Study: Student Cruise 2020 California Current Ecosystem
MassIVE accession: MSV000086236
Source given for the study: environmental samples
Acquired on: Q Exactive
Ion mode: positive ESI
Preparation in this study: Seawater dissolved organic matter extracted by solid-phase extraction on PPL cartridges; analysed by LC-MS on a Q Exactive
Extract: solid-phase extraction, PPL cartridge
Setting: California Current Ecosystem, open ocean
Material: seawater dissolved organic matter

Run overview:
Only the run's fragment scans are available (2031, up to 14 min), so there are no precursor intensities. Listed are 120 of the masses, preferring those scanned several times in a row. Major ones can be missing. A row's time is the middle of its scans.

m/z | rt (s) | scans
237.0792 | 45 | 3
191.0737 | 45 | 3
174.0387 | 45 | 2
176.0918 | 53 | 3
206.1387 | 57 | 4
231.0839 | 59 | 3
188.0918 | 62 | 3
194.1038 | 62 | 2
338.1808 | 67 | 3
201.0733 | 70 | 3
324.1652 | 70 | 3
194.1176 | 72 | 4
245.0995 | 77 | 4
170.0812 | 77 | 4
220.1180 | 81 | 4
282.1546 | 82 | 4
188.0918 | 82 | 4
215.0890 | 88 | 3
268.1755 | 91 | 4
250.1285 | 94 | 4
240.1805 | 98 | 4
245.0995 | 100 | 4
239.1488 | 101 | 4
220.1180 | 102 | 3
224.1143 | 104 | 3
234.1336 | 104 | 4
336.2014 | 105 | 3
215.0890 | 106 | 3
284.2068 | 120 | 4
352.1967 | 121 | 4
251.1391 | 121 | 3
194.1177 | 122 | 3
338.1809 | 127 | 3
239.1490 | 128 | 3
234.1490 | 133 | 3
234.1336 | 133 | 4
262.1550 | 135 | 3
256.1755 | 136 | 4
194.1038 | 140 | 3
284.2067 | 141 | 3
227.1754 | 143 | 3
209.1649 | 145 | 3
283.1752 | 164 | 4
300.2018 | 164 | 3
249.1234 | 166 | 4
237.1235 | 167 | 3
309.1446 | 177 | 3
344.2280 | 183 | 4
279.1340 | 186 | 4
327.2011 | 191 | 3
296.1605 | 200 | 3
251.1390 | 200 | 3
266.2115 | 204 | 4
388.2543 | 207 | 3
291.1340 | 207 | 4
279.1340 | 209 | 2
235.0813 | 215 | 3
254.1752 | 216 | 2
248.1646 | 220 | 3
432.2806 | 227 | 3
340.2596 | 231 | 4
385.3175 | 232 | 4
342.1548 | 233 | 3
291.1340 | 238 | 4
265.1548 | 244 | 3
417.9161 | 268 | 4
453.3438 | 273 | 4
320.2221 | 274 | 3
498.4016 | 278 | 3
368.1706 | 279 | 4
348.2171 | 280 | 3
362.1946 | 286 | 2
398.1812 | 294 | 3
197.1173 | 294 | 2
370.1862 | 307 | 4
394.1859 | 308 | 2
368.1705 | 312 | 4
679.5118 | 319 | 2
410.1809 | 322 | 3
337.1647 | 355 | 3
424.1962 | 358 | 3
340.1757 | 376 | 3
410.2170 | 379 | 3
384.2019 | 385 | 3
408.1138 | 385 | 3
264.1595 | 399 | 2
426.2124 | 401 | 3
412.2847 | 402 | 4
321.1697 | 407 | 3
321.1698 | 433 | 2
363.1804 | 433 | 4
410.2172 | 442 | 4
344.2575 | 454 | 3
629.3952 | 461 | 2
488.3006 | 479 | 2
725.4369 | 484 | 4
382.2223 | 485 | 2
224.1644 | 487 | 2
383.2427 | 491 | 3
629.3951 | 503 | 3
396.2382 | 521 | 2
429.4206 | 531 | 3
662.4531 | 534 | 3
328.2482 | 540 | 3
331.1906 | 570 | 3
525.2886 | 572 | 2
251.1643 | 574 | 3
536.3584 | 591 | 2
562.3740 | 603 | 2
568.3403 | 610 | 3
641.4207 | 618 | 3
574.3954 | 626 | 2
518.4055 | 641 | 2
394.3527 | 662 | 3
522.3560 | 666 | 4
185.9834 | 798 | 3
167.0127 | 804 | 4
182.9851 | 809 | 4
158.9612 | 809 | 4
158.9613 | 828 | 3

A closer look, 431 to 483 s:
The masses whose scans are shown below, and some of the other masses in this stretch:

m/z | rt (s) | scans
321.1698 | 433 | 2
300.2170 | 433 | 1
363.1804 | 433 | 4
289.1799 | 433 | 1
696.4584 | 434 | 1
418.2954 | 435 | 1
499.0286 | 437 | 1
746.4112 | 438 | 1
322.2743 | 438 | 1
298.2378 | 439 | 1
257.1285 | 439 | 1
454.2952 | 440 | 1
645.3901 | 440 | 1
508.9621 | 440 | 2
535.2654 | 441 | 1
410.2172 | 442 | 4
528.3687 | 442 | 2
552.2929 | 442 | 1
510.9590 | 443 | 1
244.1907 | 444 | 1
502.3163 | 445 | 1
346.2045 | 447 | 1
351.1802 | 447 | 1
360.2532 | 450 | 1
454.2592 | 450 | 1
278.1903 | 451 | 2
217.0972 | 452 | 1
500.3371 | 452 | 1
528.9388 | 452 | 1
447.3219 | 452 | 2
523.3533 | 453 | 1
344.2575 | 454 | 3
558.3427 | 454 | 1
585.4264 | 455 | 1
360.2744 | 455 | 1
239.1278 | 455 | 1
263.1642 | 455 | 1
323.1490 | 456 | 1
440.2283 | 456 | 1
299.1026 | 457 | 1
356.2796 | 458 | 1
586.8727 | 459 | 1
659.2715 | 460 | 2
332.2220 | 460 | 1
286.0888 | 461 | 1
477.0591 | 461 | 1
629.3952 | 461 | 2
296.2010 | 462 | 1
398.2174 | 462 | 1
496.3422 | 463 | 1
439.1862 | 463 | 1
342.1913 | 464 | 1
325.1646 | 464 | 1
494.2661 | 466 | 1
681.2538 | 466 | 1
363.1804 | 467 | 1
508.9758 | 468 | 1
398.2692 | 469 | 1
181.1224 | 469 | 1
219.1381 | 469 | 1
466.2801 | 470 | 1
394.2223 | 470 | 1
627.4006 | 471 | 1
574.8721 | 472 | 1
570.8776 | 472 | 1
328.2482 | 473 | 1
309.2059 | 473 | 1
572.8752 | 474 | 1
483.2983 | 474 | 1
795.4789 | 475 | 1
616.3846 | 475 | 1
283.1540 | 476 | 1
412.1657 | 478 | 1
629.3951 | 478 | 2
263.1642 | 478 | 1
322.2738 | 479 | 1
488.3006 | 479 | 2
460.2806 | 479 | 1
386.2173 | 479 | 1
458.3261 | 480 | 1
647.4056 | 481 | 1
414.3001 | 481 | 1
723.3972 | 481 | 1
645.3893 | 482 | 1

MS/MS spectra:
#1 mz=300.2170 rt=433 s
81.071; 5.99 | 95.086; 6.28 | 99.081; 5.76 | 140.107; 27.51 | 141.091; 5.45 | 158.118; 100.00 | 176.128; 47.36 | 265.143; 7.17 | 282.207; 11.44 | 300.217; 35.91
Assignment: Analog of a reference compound (CC(C)CC1NC(=O)CCCCCCCC(C)OC(=O)CC1O); mass difference -28.0313, -C2H4. (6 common, 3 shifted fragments) That gives C16H29NO4 ([M+H]+). Treat the relationship as a lead only.
Fragment ions:
  300.217: precursor
  282.207: C16H28NO3+ loss of H2O
  176.128: C8H18NO3+
  158.118: C8H16NO2+
  140.107: C8H14NO+

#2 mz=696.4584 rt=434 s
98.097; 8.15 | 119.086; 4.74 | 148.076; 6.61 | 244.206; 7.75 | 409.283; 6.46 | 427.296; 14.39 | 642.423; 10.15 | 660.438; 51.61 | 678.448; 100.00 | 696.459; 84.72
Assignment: Ion C40H62N3O7+, likely [M+H]+ of C40H61N3O7; structure open.
Fragment ions:
  696.459: precursor
  678.448: C40H60N3O6+ loss of H2O
  660.438: C40H58N3O5+ loss of 2 H2O
  427.296: C26H39N2O3+
  244.206: C17H26N+
  148.076: C9H10NO+
  119.086: C9H11+
  98.097: C6H12N+

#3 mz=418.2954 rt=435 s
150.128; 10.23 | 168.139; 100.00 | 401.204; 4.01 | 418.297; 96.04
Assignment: Ion C25H40NO4+, likely [M+H]+ of C25H39NO4; structure open.
Fragment ions:
  418.297: precursor
  168.139: C10H18NO+
  150.128: C10H16N+

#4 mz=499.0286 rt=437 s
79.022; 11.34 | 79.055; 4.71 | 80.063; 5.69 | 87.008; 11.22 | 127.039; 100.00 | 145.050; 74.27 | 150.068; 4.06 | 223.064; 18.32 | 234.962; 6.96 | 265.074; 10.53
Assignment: Fragments with one fitting formula: 127.039 C6H7O3+, 87.008 C3H3O3+. Formula: undetermined. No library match.

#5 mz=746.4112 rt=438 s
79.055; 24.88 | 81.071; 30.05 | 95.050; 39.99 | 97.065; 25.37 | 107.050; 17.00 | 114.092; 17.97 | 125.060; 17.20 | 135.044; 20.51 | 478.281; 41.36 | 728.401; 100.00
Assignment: Ion C40H60NO12+, likely [M+H]+ of C40H59NO12; structure open.
Fragment ions:
  728.401: C40H58NO11+ loss of H2O
  478.281: C26H40NO7+
  135.044: C8H7O2+
  125.060: C7H9O2+
  114.092: C6H12NO+
  107.050: C7H7O+
  97.065: C6H9O+
  95.050: C6H7O+
  81.071: C6H9+
  79.055: C6H7+

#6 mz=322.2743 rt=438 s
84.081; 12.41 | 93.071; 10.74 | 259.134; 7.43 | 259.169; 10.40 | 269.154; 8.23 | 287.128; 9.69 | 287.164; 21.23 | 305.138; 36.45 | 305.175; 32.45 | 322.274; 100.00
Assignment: Ion formula probably C20H36NO2+. This spectrum alone may not be enough to confirm it.

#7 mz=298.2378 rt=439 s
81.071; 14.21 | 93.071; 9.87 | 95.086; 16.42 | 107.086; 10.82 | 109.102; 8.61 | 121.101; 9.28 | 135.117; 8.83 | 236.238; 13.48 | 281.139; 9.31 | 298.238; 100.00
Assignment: Composition C17H32NO3+; not identified further.
Fragment ions:
  298.238: precursor
  236.238: C16H30N+ loss of CH2O3
  135.117: C10H15+
  121.101: C9H13+
  109.102: C8H13+
  107.086: C8H11+
  95.086: C7H11+
  93.071: C7H9+
  81.071: C6H9+

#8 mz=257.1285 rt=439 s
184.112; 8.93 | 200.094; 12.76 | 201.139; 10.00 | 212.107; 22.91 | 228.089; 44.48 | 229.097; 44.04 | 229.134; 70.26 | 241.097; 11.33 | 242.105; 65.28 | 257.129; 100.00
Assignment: Composition C15H17N2O2+; not identified further.
Fragment ions:
  257.129: precursor
  242.105: C14H14N2O2+•
  241.097: C14H13N2O2+ loss of CH4
  229.134: C14H17N2O+ loss of CO
  229.097: C13H13N2O2+ loss of C2H4
  212.107: C14H14NO+ loss of CH3NO
  201.139: C13H17N2+ loss of C2O2
  200.094: C12H12N2O+•
  184.112: C13H14N+ loss of C2H3NO2

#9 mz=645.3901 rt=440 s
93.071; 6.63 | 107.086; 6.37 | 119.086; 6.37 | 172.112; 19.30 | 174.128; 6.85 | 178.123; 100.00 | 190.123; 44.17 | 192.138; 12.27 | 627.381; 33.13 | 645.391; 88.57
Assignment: Neutral losses: H2O to 627.381. Tentative formulas, best first: C39H53N2O6+, score 0.73. The first would be C39H52N2O6 as [M+H]+. If C39H53N2O6+: peaks explained: 627.381 C39H51N2O5+, 192.138 C12H18NO+, 190.123 C12H16NO+, 178.123 C11H16NO+, 174.128 C12H16N+, 172.112 C12H14N+, 119.086 C9H11+, 107.086 C8H11+, 93.071 C7H9+. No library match.

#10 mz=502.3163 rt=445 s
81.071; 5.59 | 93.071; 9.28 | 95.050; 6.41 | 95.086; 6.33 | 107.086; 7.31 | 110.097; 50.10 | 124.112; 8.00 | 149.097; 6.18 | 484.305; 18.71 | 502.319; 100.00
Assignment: Ion C29H44NO6+, likely [M+H]+ of C29H43NO6; structure open.
Fragment ions:
  502.319: precursor
  149.097: C10H13O+
  124.112: C8H14N+
  110.097: C7H12N+
  107.086: C8H11+
  95.086: C7H11+
  95.050: C6H7O+
  93.071: C7H9+
  81.071: C6H9+

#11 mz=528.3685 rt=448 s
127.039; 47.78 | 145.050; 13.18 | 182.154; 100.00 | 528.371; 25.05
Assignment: Tentative formulas, best first: C32H50NO5+, score 0.88. If C32H50NO5+: fragments: 182.154 C11H20NO+, 145.050 C6H9O4+, 127.039 C6H7O3+. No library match.

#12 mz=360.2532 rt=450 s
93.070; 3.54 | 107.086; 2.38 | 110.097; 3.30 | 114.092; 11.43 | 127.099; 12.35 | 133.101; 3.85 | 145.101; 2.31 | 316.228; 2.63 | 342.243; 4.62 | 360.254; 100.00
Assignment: Ion C22H34NO3+, likely [M+H]+ of C22H33NO3; structure open.
Structure candidates for C22H33NO3 [M+H]+, most likely first:
  ajaconine, C=C1C2CCC3(C4CC5C6(C)CCCC5(C(O4)N(CCO)C6)C3C2)C1O (0.19)
  C=C1C2CCC3(C(O)CC4C5(C)CCCC4(CN(CC=O)C5)C3C2)C1O (0.04)
  something else (0.77)
Fragment ions:
  360.254: precursor
  342.243: C22H32NO2+ loss of H2O
  316.228: C20H30NO2+ loss of C2H4O
  145.101: C11H13+
  114.092: C6H12NO+
  110.097: C7H12N+
  107.086: C8H11+
  93.070: C7H9+

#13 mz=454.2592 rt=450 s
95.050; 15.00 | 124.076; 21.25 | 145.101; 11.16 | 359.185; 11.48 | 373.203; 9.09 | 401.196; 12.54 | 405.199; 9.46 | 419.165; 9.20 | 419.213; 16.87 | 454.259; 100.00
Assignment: Ion formula probably C27H36NO5+.
Fragment ions:
  454.259: precursor
  373.203: C22H29O5+ loss of C5H7N
  145.101: C11H13+
  124.076: C7H10NO+
  95.050: C6H7O+

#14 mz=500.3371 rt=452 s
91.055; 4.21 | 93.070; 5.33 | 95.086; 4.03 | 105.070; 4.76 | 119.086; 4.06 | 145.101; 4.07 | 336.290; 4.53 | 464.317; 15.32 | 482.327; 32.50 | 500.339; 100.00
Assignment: Composition C30H46NO5+; not identified further.
Fragment ions:
  500.339: precursor
  482.327: C30H44NO4+ loss of H2O
  464.317: C30H42NO3+ loss of 2 H2O
  336.290: C21H38NO2+
  145.101: C11H13+
  119.086: C9H11+
  105.070: C8H9+
  95.086: C7H11+
  93.070: C7H9+
  91.055: C7H7+

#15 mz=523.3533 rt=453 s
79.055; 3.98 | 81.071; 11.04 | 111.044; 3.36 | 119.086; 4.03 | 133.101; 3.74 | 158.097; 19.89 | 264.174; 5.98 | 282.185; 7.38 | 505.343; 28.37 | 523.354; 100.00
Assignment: Composition C32H47N2O4+; not identified further.
Fragment ions:
  523.354: precursor
  505.343: C32H45N2O3+ loss of H2O
  158.097: C11H12N+
  119.086: C9H11+
  111.044: C6H7O2+
  81.071: C6H9+
  79.055: C6H7+

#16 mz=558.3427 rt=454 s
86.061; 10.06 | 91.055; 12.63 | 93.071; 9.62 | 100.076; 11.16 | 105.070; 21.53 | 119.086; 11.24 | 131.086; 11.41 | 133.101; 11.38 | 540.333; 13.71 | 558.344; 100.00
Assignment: Composition C32H48NO7+; not identified further.
Fragment ions:
  558.344: precursor
  540.333: C32H46NO6+ loss of H2O
  131.086: C10H11+
  119.086: C9H11+
  105.070: C8H9+
  100.076: C5H10NO+
  93.071: C7H9+
  91.055: C7H7+
  86.061: C4H8NO+

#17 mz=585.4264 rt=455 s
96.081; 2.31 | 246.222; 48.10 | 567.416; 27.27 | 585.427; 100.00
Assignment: Composition C35H57N2O5+; not identified further.
Fragment ions:
  585.427: precursor
  567.416: C35H55N2O4+ loss of H2O
  246.222: C17H28N+
  96.081: C6H10N+

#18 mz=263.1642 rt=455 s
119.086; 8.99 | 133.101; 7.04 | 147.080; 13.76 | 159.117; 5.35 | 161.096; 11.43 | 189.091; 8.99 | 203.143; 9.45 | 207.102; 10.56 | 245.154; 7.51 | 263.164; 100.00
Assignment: Level 3: related to the [M+H-H2O]+ ion of artemisinin, CC1CCC2C(C)C(=O)OC3OC4(C)CCC1C32OO4, with +CH2 -O (-1.9793 Da). (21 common, 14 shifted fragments) That gives C16H23O3+. Treat the relationship as a lead only.
Fragment ions:
  263.164: precursor
  245.154: C16H21O2+ loss of H2O
  207.102: C12H15O3+ loss of C4H8
  203.143: C14H19O+ loss of C2H4O2
  189.091: C12H13O2+ loss of C4H10O
  161.096: C11H13O+
  159.117: C12H15+
  147.080: C10H11O+
  119.086: C9H11+

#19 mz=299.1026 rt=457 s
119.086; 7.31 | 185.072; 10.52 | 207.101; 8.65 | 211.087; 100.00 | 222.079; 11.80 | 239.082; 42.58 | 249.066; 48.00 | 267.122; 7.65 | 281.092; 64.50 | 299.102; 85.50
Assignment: Ion C16H15N2O4+, likely [M+H]+ of C16H14N2O4; structure open.
Structure candidates for C16H14N2O4 [M+H]+, most likely first:
  COC(=O)C(O)CC(=O)c1nccc2c1[nH]c1ccccc12 (in silico) (0.15)
  something else (0.85)
Fragment ions:
  299.102: precursor
  281.092: C16H13N2O3+ loss of H2O
  249.066: C15H9N2O2+
  239.082: C14H11N2O2+ loss of C2H4O2
  222.079: C14H10N2O+•
  211.087: C13H11N2O+ loss of C3H4O3
  185.072: C11H9N2O+
  119.086: C9H11+

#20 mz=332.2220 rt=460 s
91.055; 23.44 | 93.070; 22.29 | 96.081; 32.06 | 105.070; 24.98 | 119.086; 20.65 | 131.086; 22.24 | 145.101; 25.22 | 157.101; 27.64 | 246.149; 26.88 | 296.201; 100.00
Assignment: Composition C20H30NO3+; not identified further.
Fragment ions:
  296.201: C20H26NO+ loss of 2 H2O
  246.149: C15H20NO2+ loss of C5H10O
  157.101: C12H13+
  145.101: C11H13+
  131.086: C10H11+
  119.086: C9H11+
  105.070: C8H9+
  96.081: C6H10N+
  93.070: C7H9+
  91.055: C7H7+

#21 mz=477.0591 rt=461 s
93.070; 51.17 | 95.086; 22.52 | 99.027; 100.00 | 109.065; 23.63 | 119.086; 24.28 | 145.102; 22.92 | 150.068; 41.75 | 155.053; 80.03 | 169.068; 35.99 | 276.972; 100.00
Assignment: Fragments with one fitting formula: 145.102 C11H13+, 119.086 C9H11+, 109.065 C7H9O+, 95.086 C7H11+, 93.070 C7H9+. Formula: undetermined. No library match.

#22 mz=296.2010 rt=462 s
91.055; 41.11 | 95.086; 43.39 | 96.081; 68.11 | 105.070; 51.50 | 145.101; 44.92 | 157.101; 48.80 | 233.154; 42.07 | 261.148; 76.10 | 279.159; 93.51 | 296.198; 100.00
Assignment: Ion formula probably C20H26NO+. Another ion of the same compound would help confirm this.
Fragment ions:
  157.101: C12H13+
  145.101: C11H13+
  105.070: C8H9+
  96.081: C6H10N+
  95.086: C7H11+
  91.055: C7H7+

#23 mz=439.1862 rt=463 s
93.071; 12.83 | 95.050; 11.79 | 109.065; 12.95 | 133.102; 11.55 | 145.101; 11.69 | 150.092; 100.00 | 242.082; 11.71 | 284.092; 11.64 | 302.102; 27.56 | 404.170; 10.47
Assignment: Ion formula probably C24H27N2O6+.
Fragment ions:
  302.102: C16H16NO5+
  242.082: C14H12NO3+
  150.092: C9H12NO+
  145.101: C11H13+
  109.065: C7H9O+
  95.050: C6H7O+
  93.071: C7H9+

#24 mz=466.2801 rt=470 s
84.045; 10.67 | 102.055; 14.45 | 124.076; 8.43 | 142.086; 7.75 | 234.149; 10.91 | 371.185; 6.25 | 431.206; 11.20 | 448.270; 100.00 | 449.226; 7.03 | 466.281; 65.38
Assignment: Composition C25H40NO7+; not identified further.
Fragment ions:
  466.281: precursor
  448.270: C25H38NO6+ loss of H2O
  234.149: C14H20NO2+
  142.086: C7H12NO2+
  124.076: C7H10NO+
  102.055: C4H8NO2+
  84.045: C4H6NO+

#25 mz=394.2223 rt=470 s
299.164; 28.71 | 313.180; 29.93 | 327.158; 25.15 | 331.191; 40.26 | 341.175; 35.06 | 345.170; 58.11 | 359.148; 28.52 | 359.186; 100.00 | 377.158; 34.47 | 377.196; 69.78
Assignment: Ion C21H32NO6+, likely [M+NH4]+ of C21H28O6; structure open.
Fragment ions:
  377.196: C21H29O6+ loss of NH3
  359.186: C21H27O5+ loss of H2O + NH3
  345.170: C20H25O5+
  341.175: C21H25O4+ loss of 2 H2O + NH3
  331.191: C20H27O4+ loss of CH5NO2
  313.180: C20H25O3+
  299.164: C19H23O3+

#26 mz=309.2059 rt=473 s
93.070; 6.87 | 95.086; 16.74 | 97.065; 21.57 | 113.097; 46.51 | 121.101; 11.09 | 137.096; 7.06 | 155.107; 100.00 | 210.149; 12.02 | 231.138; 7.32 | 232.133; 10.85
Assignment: Composition C18H29O4+; not identified further.
Fragment ions:
  231.138: C15H19O2+
  155.107: C9H15O2+
  137.096: C9H13O+
  121.101: C9H13+
  113.097: C7H13O+
  97.065: C6H9O+
  95.086: C7H11+
  93.070: C7H9+

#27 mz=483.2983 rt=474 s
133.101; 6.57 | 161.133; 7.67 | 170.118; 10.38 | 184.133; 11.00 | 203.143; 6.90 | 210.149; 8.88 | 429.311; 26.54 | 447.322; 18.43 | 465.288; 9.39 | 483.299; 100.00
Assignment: Neutral losses: H2O to 465.288, HCl to 447.322. Fragments with one fitting formula: 161.133 C12H17+. Tentative formulas, best first: C26H44ClN2O4+, score 0.20. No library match.

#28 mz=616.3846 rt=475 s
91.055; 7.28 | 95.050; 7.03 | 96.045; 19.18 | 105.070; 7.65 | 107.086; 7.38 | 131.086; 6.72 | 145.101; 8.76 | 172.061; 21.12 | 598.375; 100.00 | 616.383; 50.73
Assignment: Composition C35H54NO8+; not identified further.
Fragment ions:
  616.383: precursor
  598.375: C35H52NO7+ loss of H2O
  172.061: C7H10NO4+
  145.101: C11H13+
  131.086: C10H11+
  107.086: C8H11+
  105.070: C8H9+
  96.045: C5H6NO+
  95.050: C6H7O+
  91.055: C7H7+

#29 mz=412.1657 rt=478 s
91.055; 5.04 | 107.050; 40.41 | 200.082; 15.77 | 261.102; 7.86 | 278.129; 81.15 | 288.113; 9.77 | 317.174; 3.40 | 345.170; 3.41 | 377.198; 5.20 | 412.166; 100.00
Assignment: C25H21N3O3, seen as [M+H]+; assigned to Coelenteramide, O=C(Cc1ccc(O)cc1)Nc1ncc(-c2ccc(O)cc2)nc1Cc1ccccc1.
Structure candidates for C25H21N3O3 [M+H]+, most likely first:
  Coelenteramide, O=C(Cc1ccc(O)cc1)Nc1ncc(-c2ccc(O)cc2)nc1Cc1ccccc1 (0.98)
  something else (0.02)
Fragment ions:
  412.166: precursor
  278.129: C17H16N3O+ (piece *Nc1ncc(-c2ccc(O)cc2)nc1Cc1ccccc1)
  200.082: C11H10N3O+
  107.050: C7H7O+ hydroxybenzyl
  91.055: C7H7+ benzyl/tropylium

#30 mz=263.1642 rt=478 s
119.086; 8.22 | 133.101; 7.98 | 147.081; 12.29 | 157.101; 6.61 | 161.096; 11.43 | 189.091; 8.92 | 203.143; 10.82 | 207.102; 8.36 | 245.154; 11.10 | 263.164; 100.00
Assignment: Composition C16H23O3+; not identified further.
Fragment ions:
  263.164: precursor
  245.154: C16H21O2+ loss of H2O
  207.102: C12H15O3+ loss of C4H8
  203.143: C14H19O+ loss of C2H4O2
  189.091: C12H13O2+ loss of C4H10O
  161.096: C11H13O+
  157.101: C12H13+
  147.081: C10H11O+
  119.086: C9H11+

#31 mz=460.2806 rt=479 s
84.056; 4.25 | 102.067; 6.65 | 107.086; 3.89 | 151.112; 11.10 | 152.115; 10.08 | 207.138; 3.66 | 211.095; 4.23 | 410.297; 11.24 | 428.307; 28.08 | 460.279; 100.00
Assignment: Fragments with one fitting formula: 107.086 C8H11+, 102.067 C3H8N3O+, 84.056 C3H6N3+. Formula: undetermined. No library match.

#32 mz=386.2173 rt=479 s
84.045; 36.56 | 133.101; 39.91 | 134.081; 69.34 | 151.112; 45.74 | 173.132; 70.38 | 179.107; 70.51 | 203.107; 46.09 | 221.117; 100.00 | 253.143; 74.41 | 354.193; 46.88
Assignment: Composition C19H32NO7+; not identified further.
Fragment ions:
  354.193: C18H28NO6+ loss of CH4O
  253.143: C14H21O4+
  221.117: C13H17O3+
  203.107: C13H15O2+
  179.107: C11H15O2+
  173.132: C13H17+
  151.112: C10H15O+
  134.081: C5H12NO3+
  84.045: C4H6NO+

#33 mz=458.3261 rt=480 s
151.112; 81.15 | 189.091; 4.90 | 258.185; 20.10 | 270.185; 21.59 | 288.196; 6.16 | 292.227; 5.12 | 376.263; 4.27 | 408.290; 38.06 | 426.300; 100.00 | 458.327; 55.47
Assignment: Composition C28H44NO4+; not identified further.
Fragment ions:
  458.327: precursor
  426.300: C27H40NO3+ loss of CH4O
  408.290: C27H38NO2+
  292.227: C18H30NO2+
  288.196: C18H26NO2+
  270.185: C18H24NO+
  258.185: C17H24NO+
  189.091: C12H13O2+
  151.112: C10H15O+

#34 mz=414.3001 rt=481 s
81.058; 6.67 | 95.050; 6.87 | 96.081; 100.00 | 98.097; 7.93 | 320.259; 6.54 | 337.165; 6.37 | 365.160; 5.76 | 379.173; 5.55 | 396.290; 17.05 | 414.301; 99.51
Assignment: Composition C26H40NO3+; not identified further.
Fragment ions:
  414.301: precursor
  396.290: C26H38NO2+ loss of H2O
  320.259: C20H34NO2+ loss of C6H6O
  98.097: C6H12N+
  96.081: C6H10N+
  95.050: C6H7O+

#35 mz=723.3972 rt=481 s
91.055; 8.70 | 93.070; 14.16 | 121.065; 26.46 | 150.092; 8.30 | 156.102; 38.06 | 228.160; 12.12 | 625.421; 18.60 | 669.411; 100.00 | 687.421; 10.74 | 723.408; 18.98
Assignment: Neutral losses: HCl to 687.421, H3PO4 to 625.421. Fragments with one fitting formula: 156.102 C8H14NO2+, 150.092 C9H12NO+, 121.065 C8H9O+, 93.070 C7H9+, 91.055 C7H7+. Formula: undetermined. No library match.

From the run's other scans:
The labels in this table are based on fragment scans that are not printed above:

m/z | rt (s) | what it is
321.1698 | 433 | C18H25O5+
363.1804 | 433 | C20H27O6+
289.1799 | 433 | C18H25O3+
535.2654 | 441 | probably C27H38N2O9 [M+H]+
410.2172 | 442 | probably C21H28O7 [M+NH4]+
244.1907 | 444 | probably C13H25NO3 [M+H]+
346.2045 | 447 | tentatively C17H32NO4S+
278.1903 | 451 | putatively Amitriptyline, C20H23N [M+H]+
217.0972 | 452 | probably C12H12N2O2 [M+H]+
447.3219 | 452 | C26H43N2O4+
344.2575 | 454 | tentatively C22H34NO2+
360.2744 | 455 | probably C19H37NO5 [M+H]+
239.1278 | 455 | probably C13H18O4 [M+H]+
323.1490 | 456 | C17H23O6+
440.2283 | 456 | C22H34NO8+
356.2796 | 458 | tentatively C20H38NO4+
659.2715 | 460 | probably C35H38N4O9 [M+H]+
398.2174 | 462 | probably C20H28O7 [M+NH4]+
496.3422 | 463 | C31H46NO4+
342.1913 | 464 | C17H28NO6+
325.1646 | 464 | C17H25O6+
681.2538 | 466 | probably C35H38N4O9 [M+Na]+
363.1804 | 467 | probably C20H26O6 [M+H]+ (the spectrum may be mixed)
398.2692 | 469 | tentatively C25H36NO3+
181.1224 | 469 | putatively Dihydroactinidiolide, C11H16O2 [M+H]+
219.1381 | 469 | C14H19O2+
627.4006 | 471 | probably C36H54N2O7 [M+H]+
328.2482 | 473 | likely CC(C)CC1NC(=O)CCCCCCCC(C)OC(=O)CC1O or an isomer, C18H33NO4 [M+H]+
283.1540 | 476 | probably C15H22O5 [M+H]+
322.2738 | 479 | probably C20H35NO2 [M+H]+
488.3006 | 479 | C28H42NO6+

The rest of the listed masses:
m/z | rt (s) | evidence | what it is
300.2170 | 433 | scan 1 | probably C16H29NO4 [M+H]+
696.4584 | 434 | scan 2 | probably C40H61N3O7 [M+H]+
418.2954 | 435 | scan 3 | probably C25H39NO4 [M+H]+
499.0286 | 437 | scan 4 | unassigned
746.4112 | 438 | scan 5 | probably C40H59NO12 [M+H]+
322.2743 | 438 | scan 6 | tentatively C20H36NO2+
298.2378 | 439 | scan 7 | C17H32NO3+
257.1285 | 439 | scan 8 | C15H17N2O2+
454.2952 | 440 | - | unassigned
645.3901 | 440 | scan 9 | unassigned
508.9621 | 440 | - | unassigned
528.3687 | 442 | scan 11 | unassigned
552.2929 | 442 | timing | probably [M+NH4]+ of the molecule that gives 535.2654 (C27H38N2O9)
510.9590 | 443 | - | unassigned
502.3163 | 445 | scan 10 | probably C29H43NO6 [M+H]+
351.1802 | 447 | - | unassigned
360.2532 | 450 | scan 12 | probably C22H33NO3 [M+H]+
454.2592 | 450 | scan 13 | tentatively C27H36NO5+
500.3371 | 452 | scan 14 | C30H46NO5+
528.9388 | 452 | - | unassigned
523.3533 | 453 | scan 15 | C32H47N2O4+
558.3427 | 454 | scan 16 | C32H48NO7+
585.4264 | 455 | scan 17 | C35H57N2O5+
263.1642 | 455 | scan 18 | C16H23O3+
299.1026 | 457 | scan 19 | probably C16H14N2O4 [M+H]+
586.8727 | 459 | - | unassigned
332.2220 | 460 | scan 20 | C20H30NO3+
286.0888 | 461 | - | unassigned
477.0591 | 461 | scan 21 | unassigned
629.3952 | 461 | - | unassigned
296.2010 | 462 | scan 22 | tentatively C20H26NO+
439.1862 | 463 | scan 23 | tentatively C24H27N2O6+
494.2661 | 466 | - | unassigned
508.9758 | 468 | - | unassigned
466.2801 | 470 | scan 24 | C25H40NO7+
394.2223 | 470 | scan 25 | probably C21H28O6 [M+NH4]+
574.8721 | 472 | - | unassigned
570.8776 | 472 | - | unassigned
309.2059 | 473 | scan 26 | C18H29O4+
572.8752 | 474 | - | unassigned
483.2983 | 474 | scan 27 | unassigned
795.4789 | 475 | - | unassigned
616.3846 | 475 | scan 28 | C35H54NO8+
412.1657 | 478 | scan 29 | Coelenteramide, C25H21N3O3 [M+H]+
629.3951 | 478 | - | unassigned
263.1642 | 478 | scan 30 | C16H23O3+
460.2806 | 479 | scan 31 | unassigned
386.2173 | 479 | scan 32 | C19H32NO7+
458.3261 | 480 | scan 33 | C28H44NO4+
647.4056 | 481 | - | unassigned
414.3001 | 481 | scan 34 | C26H40NO3+
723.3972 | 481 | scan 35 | unassigned
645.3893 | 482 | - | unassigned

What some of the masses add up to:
- At 441 s, 2 masses probably come from one molecule, C27H38N2O9: 535.2654 [M+H]+ and 552.2929 [M+NH4]+.